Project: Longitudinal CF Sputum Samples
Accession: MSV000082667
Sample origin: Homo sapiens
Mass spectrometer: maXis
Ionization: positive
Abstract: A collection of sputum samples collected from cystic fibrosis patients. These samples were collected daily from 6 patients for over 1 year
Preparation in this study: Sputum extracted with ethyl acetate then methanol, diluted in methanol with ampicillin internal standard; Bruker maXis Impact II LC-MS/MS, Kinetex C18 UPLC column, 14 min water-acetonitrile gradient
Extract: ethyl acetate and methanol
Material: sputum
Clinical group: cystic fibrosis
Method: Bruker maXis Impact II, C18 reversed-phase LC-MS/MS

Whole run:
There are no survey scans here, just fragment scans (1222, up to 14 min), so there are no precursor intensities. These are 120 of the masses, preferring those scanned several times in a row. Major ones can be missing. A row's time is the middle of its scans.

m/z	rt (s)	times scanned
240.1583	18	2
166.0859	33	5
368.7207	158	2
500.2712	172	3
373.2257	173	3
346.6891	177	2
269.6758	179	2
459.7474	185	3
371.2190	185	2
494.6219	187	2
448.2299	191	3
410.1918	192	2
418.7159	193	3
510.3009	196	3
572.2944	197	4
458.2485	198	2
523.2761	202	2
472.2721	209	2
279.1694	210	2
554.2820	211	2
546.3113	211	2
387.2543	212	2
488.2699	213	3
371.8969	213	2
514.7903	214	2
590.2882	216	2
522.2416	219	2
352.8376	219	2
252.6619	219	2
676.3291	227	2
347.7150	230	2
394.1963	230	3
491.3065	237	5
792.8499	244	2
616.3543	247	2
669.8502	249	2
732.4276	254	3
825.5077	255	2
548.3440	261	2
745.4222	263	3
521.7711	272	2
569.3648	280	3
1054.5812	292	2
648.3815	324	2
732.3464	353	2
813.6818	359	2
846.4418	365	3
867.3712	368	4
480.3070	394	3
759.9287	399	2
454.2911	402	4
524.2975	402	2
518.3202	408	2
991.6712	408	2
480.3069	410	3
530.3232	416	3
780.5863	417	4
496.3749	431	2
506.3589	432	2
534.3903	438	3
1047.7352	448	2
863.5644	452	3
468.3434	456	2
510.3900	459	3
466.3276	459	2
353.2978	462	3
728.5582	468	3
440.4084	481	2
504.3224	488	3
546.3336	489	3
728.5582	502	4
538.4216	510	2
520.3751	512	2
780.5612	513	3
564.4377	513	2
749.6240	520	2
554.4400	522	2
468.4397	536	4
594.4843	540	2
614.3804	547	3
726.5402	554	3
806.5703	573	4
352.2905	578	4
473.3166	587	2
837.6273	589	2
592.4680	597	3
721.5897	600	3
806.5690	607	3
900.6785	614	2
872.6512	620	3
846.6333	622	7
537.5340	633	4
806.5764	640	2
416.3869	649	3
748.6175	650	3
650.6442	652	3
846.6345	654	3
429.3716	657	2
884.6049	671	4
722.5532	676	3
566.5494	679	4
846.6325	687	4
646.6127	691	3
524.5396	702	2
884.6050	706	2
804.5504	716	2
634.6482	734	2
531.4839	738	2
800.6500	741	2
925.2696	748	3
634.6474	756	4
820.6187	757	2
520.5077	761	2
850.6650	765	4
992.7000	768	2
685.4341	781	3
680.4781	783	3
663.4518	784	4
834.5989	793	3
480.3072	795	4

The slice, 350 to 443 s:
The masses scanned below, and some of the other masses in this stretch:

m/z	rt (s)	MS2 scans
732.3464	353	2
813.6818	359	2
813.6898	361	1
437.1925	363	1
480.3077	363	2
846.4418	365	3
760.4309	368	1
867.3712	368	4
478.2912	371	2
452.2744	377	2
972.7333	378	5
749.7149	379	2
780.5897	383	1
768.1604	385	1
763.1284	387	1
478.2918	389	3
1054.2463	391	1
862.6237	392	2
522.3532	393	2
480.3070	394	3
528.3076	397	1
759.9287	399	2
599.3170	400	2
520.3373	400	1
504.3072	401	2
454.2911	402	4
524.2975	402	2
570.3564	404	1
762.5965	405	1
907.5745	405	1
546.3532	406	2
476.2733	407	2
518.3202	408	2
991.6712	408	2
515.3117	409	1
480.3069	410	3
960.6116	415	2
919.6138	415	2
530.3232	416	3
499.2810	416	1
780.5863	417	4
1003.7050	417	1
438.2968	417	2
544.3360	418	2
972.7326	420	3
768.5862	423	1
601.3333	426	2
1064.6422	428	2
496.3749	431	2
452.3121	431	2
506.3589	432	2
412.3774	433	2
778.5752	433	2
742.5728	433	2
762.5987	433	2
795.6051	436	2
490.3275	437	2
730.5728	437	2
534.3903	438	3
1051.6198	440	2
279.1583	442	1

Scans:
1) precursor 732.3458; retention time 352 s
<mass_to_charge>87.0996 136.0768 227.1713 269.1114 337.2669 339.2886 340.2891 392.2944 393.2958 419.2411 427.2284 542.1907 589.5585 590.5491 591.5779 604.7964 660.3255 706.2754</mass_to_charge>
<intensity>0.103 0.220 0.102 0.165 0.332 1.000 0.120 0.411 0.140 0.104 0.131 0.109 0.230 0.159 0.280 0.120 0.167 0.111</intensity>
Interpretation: Level 4: C39H44F3N7O4 | [M+H]+.
Peak assignments: 339.2886: C21H39O3+; 227.1713: C10H22F3N2+; 136.0768: C5H11FNO2+

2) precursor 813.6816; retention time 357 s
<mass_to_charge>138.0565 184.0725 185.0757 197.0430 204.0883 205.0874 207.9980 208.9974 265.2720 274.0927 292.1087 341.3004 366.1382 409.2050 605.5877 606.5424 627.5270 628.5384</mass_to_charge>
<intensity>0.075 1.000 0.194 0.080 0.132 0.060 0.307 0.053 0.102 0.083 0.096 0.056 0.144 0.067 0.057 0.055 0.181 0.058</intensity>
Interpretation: Lipid: SM 42:2;O2 (C47H93N2O6P, [M+H]+).
Peak assignments: 628.5384: C37H75NO4P+; 292.1087: C15H19NO3P+; 204.0883: C11H12N2O2+•

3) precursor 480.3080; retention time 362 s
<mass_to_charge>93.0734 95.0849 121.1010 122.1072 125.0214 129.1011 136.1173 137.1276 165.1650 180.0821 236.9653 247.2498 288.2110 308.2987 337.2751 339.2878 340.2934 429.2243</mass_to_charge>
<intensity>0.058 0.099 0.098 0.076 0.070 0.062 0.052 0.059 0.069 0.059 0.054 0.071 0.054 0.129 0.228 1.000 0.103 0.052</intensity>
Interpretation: [M+H]+ of LPE 18:1, C23H46NO7P (rule-based lipid annotation). The chain is known only by its carbons and double bonds.
Peak assignments: 339.2878: C21H39O3+; 121.1010: C9H13+; 95.0849: C7H11+

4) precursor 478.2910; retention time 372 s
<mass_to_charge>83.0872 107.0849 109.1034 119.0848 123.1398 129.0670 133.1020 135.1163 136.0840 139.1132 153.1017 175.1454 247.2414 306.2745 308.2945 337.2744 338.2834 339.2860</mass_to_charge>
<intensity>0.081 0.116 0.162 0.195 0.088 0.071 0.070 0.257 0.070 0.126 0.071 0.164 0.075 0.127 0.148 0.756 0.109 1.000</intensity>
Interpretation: Fragments are those of a lysophosphatidylethanolamine. Mass fits LPE 18:2, C23H44NO7P, as [M+H]+. Double-bond position and branching are not determined.
Peak assignments: 337.2744: C21H37O3+; 308.2945: C20H38NO+; 247.2414: C18H31+; 135.1163: C10H15+; 119.0848: C9H11+; 107.0849: C8H11+

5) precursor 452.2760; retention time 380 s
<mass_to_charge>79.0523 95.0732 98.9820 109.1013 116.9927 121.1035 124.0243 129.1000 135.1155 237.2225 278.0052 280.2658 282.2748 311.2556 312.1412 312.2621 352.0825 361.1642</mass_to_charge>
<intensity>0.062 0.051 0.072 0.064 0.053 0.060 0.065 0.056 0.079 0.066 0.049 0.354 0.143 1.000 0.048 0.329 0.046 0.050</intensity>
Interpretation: [M+H]+ of LPE 16:1, C21H42NO7P (rule-based lipid annotation).
Peak assignments: 135.1155: C10H15+; 109.1013: C8H13+

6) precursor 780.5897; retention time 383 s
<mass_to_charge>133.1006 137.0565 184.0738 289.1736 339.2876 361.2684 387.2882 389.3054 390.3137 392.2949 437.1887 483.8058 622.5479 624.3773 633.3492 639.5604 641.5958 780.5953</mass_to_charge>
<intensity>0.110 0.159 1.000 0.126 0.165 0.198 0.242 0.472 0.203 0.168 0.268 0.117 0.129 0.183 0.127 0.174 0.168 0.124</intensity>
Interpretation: Ion formula probably C45H83NO7P+. Likely class: Glycerophospholipids.
Peak assignments: 780.5953: C45H83NO7P+ precursor; 392.2949: C27H38NO+; 389.3054: C25H41O3+; 387.2882: C25H39O3+; 339.2876: C21H39O3+; 133.1006: C10H13+

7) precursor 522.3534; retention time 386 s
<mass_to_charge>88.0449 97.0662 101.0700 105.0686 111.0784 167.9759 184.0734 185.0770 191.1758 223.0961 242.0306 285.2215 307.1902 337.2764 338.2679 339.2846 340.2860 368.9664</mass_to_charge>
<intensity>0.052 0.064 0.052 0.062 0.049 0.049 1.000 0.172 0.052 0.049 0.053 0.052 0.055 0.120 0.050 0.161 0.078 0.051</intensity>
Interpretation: Composition C26H53NO7P+; not identified further. Likely class: Glycerophospholipids.
Peak assignments: 338.2679: C20H36NO3+; 337.2764: C24H35N+•; 285.2215: C20H29O+; 223.0961: C12H15O4+

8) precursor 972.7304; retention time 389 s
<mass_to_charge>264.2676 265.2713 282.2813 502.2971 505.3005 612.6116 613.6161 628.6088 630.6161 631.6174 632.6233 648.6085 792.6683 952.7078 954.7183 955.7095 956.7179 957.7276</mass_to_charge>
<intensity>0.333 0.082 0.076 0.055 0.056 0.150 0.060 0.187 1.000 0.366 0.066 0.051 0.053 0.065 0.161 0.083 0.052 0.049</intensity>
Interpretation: Likely formula C54H101NO13 ([M+H]+, ion C54H102NO13+). Likely class: Sphingolipids.
Peak assignments: 955.7095: C54H99O13+; 954.7183: C54H100NO12+; 792.6683: C48H90NO7+; 630.6161: C42H80NO2+; 505.3005: C25H45O10+; 264.2676: C18H34N+

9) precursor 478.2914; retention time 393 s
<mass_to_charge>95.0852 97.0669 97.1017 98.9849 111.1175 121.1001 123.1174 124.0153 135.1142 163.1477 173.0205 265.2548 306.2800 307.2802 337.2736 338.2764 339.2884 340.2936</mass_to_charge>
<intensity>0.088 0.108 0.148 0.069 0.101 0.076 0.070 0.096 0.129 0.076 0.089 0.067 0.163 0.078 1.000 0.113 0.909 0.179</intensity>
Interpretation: Composition C23H45NO7P+; not identified further. Likely class: Glycerophospholipids.
Peak assignments: 339.2884: C21H39O3+; 337.2736: C21H37O3+; 173.0205: C3H10O6P+; 163.1477: C12H19+; 124.0153: C2H7NO3P+; 123.1174: C9H15+; 121.1001: C9H13+; 97.1017: C7H13+; 95.0852: C7H11+

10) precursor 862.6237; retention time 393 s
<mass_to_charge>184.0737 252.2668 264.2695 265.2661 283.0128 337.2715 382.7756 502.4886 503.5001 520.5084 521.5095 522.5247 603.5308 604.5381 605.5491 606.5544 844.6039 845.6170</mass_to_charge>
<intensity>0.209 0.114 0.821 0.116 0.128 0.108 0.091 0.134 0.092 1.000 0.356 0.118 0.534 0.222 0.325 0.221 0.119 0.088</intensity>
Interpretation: Likely formula C46H87NO13 ([M+H]+, ion C46H88NO13+). Likely class: Sphingolipids.
Peak assignments: 605.5491: C39H73O4+; 604.5381: C39H72O4+•; 603.5308: C39H71O4+; 522.5247: C34H68NO2+; 520.5084: C34H66NO2+; 337.2715: C21H37O3+; 252.2668: C17H34N+

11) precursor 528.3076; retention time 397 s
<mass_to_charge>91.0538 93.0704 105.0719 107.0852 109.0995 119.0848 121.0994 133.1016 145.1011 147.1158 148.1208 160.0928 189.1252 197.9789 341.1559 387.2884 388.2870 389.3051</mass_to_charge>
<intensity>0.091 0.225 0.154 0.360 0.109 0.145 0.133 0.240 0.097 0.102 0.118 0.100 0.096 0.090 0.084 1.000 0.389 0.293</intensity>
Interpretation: Level 3: LPE 22:5 | C27H46NO7P | [M+H]+.
Peak assignments: 389.3051: C25H41O3+; 387.2884: C25H39O3+; 197.9789: C3H5NO7P+; 147.1158: C11H15+; 145.1011: C11H13+; 133.1016: C10H13+; 119.0848: C9H11+; 107.0852: C8H11+; 93.0704: C7H9+; 91.0538: C7H7+

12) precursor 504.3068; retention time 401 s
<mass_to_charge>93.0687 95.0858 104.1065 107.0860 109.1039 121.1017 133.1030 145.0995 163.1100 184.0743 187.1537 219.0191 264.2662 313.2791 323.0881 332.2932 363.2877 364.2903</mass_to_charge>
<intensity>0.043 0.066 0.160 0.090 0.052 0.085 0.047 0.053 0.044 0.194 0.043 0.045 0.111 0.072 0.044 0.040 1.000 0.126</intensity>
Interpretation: Composition C25H47NO7P+; not identified further. Likely class: Glycerophospholipids.
Peak assignments: 363.2877: C23H39O3+; 332.2932: C22H38NO+; 219.0191: C11H8O3P+; 121.1017: C9H13+; 107.0860: C8H11+; 104.1065: C5H14NO+; 95.0858: C7H11+; 93.0687: C7H9+

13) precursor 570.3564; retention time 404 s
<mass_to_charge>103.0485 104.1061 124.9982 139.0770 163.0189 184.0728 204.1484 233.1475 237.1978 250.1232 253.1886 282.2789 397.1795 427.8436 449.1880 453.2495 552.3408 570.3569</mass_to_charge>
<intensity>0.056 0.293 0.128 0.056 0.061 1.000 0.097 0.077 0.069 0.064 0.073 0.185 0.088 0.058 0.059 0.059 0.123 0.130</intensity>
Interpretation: Level 3: LPC 22:5 | C30H52NO7P | [M+H]+.
Peak assignments: 570.3569: C30H53NO7P+ precursor; 552.3408: C30H51NO6P+; 282.2789: C18H36NO+; 250.1232: C17H16NO+; 104.1061: C5H14NO+

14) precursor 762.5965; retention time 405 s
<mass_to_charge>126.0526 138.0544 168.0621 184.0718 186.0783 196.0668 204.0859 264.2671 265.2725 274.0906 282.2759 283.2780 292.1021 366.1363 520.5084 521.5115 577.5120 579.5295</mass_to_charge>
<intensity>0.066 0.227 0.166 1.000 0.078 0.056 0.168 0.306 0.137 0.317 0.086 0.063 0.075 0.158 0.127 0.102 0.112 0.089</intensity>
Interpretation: phosphatidylcholine; PC 34:0; C42H84NO8P; [M+H]+.
Peak assignments: 520.5084: C34H66NO2+; 264.2671: C18H34N+; 204.0859: C8H14NO5+; 138.0544: C7H8NO2+

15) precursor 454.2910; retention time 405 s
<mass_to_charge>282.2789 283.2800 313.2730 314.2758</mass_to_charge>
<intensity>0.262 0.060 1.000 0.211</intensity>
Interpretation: Lipid: LPE 16:0 (C21H44NO7P, [M+H]+).
Peak assignments: 313.2730: C19H37O3+; 282.2789: C18H36NO+

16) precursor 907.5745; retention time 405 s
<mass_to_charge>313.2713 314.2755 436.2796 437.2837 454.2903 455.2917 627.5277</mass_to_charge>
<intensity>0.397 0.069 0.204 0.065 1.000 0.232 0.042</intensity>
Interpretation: Comes out with scan 15, and together they fit one molecule, C21H44NO7P, as [M+H]+ there and [2M+H]+ here. So this ion is probably C42H89N2O14P2+.
Peak assignments: 454.2903: C21H45NO7P+; 436.2796: C21H43NO6P+; 313.2713: C19H37O3+

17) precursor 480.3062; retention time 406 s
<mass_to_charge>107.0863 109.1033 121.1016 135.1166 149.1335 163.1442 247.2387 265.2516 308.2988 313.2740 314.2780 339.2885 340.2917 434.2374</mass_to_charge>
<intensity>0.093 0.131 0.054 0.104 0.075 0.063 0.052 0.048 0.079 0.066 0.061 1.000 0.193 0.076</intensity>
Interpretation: Fragments are those of a lysophosphatidylethanolamine. Mass fits LPE 18:1, C23H46NO7P, as [M+H]+.
Peak assignments: 339.2885: C21H39O3+; 313.2740: C19H37O3+; 265.2516: C18H33O+; 135.1166: C10H15+; 121.1016: C9H13+

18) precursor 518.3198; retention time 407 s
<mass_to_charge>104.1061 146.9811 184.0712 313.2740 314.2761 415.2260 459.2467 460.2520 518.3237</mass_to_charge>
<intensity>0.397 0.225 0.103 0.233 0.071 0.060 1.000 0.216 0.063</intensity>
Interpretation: [M+Na]+ of C24H50NO7P. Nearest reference: LPC 16:0; the fit is partial. Branching and the place of the chain on the backbone are not determined. Class: lysophosphatidylcholine.
Peak assignments: 518.3237: C24H50NNaO7P+ precursor; 459.2467: C21H41NaO7P+; 313.2740: C19H37O3+; 146.9811: C2H5NaO4P+; 104.1061: C5H14NO+

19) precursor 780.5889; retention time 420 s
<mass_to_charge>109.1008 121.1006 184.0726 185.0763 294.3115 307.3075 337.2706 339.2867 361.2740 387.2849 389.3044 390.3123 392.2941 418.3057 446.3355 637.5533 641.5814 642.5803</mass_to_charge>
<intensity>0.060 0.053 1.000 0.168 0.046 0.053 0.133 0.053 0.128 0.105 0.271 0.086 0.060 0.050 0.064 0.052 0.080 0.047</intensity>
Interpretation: Composition C45H83NO7P+; not identified further. Likely class: Glycerophospholipids.
Peak assignments: 642.5803: C42H76NO3+; 418.3057: C22H45NO4P+; 392.2941: C27H38NO+; 390.3123: C21H45NO3P+; 389.3044: C25H41O3+; 361.2740: C23H37O3+; 121.1006: C9H13+; 109.1008: C8H13+

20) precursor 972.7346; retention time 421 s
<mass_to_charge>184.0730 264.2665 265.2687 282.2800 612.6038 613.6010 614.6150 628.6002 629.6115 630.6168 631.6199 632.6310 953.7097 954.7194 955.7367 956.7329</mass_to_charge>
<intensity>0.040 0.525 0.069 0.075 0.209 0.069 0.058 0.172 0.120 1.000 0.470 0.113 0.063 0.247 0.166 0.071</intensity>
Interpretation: Likely formula C54H101NO13 ([M+H]+, ion C54H102NO13+). Likely class: Sphingolipids.
Peak assignments: 954.7194: C54H100NO12+; 632.6310: C42H82NO2+; 630.6168: C42H80NO2+; 629.6115: C42H79NO2+•; 628.6002: C42H78NO2+; 264.2665: C18H34N+

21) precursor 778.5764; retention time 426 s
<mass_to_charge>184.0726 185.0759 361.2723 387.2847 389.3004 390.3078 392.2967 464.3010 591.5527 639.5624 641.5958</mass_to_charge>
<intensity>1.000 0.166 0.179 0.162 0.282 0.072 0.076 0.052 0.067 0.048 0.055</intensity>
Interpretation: Composition C45H81NO7P+; not identified further. Likely class: Glycerophospholipids.
Peak assignments: 361.2723: C23H37O3+

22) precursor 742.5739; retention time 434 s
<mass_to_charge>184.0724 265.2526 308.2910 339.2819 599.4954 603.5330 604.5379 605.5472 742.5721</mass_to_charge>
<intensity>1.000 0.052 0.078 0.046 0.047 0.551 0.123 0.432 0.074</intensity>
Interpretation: ether phosphatidylcholine; PC O-34:3; C42H80NO7P; [M+H]+.
Peak assignments: 742.5721: C42H81NO7P+ precursor; 605.5472: C39H73O4+; 603.5330: C39H71O4+; 265.2526: C18H33O+

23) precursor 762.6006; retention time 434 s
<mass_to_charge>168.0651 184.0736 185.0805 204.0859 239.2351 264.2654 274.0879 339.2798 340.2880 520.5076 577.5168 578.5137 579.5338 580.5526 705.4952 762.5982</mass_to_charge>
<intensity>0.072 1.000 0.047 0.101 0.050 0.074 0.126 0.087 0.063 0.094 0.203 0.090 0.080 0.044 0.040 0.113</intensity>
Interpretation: PC 34:0, C42H84NO8P, [M+H]+; phosphatidylcholine by its class-specific fragments.
Peak assignments: 762.5982: C42H85NO8P+ precursor; 579.5338: C37H71O4+; 578.5137: C36H68NO4+; 577.5168: C37H69O4+; 520.5076: C34H66NO2+; 239.2351: C16H31O+; 204.0859: C8H14NO5+; 185.0805: C9H13O4+; 168.0651: C8H10NO3+

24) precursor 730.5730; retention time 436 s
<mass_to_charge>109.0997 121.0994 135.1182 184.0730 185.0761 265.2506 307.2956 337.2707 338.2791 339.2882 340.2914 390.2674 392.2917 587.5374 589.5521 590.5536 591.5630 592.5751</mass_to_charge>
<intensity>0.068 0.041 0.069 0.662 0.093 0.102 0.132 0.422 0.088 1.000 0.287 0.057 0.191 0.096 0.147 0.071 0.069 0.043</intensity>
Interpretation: Composition C41H81NO7P+; not identified further. Likely class: Glycerophospholipids.
Peak assignments: 589.5521: C39H73O3+; 587.5374: C39H71O3+; 339.2882: C21H39O3+; 265.2506: C18H33O+

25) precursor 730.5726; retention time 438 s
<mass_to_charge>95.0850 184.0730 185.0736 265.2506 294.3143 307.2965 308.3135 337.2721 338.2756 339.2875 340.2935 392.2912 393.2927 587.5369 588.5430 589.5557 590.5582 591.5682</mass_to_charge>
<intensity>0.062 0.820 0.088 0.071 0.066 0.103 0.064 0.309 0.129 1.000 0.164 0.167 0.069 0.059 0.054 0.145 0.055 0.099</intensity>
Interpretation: Composition C41H81NO7P+; not identified further. Likely class: Glycerophospholipids.
Peak assignments: 591.5682: C39H75O3+; 589.5557: C39H73O3+; 587.5369: C39H71O3+; 392.2912: C20H43NO4P+; 339.2875: C21H39O3+; 337.2721: C21H37O3+; 294.3143: C20H40N+; 265.2506: C18H33O+; 95.0850: C7H11+

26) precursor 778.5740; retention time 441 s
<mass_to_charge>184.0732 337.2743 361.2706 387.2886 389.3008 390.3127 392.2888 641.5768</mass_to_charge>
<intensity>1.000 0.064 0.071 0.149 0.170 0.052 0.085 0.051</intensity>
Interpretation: Composition C45H81NO7P+; not identified further. Likely class: Glycerophospholipids.
Peak assignments: 387.2886: C25H39O3+; 337.2743: C21H37O3+

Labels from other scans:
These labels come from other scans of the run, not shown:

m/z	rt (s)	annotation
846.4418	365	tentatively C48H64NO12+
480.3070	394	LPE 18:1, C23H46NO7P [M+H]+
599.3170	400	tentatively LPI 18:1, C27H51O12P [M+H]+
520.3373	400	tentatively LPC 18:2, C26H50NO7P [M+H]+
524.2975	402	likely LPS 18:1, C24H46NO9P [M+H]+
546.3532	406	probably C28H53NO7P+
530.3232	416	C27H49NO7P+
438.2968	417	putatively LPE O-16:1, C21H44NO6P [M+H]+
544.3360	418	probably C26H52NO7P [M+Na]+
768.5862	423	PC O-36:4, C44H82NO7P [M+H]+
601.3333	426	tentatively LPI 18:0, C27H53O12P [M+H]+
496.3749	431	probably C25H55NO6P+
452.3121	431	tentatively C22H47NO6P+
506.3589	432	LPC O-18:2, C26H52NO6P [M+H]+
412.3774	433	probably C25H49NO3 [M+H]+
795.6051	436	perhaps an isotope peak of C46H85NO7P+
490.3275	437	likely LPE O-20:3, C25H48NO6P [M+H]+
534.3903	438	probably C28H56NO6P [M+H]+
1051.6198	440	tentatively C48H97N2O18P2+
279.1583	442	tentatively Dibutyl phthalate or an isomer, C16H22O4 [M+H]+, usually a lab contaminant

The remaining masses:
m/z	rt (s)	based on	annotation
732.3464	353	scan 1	probably C39H44F3N7O4 [M+H]+
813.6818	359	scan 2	SM 42:2;O2, C47H93N2O6P [M+H]+
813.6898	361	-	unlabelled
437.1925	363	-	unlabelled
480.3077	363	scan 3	LPE 18:1, C23H46NO7P [M+H]+
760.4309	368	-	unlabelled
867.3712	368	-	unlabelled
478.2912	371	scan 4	LPE 18:2, C23H44NO7P [M+H]+
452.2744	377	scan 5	LPE 16:1, C21H42NO7P [M+H]+
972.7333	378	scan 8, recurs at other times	probably C54H101NO13 [M+H]+ (perhaps background, or a peak's tail)
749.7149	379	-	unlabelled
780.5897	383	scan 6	tentatively C45H83NO7P+
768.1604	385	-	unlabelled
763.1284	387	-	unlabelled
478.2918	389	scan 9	C23H45NO7P+
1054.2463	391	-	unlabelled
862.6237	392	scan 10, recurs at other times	probably C46H87NO13 [M+H]+ (perhaps background, or a peak's tail)
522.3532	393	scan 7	C26H53NO7P+
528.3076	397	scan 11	LPE 22:5, C27H46NO7P [M+H]+
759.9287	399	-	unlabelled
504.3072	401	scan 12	C25H47NO7P+
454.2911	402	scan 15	LPE 16:0, C21H44NO7P [M+H]+
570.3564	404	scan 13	LPC 22:5, C30H52NO7P [M+H]+
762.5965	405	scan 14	PC 34:0, C42H84NO8P [M+H]+
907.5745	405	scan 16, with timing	probably [2M+H]+ of the molecule that gives 454.2911 (LPE 16:0)
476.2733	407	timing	probably [M+Na]+ of the molecule that gives 454.2911 (LPE 16:0)
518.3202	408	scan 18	tentatively LPC 16:0 or an isomer, C24H50NO7P [M+Na]+
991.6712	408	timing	probably [2M+H]+ of the molecule that gives 518.3202 (tentatively LPC 16:0 or an isomer)
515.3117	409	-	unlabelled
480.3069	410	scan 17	LPE 18:1, C23H46NO7P [M+H]+
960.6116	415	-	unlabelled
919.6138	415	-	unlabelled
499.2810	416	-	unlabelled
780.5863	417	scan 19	C45H83NO7P+
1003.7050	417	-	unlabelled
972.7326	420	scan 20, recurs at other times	probably C54H101NO13 [M+H]+ (perhaps background, or a peak's tail)
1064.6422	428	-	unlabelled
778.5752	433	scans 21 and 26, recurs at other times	C45H81NO7P+ (perhaps background, or a peak's tail)
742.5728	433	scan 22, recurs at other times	PC O-34:3, C42H80NO7P [M+H]+ (perhaps background, or a peak's tail)
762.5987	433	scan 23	PC 34:0, C42H84NO8P [M+H]+
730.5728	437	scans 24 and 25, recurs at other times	C41H81NO7P+ (perhaps background, or a peak's tail)

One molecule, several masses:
- At 402 s, 3 masses probably come from one molecule, LPE 16:0 (C21H44NO7P): 454.2911 [M+H]+, 476.2733 [M+Na]+ and 907.5745 [2M+H]+.
- At 408 s, 2 masses probably come from one molecule, tentatively LPC 16:0 or an isomer (C24H50NO7P): 518.3202 [M+Na]+ and 991.6712 [2M+H]+.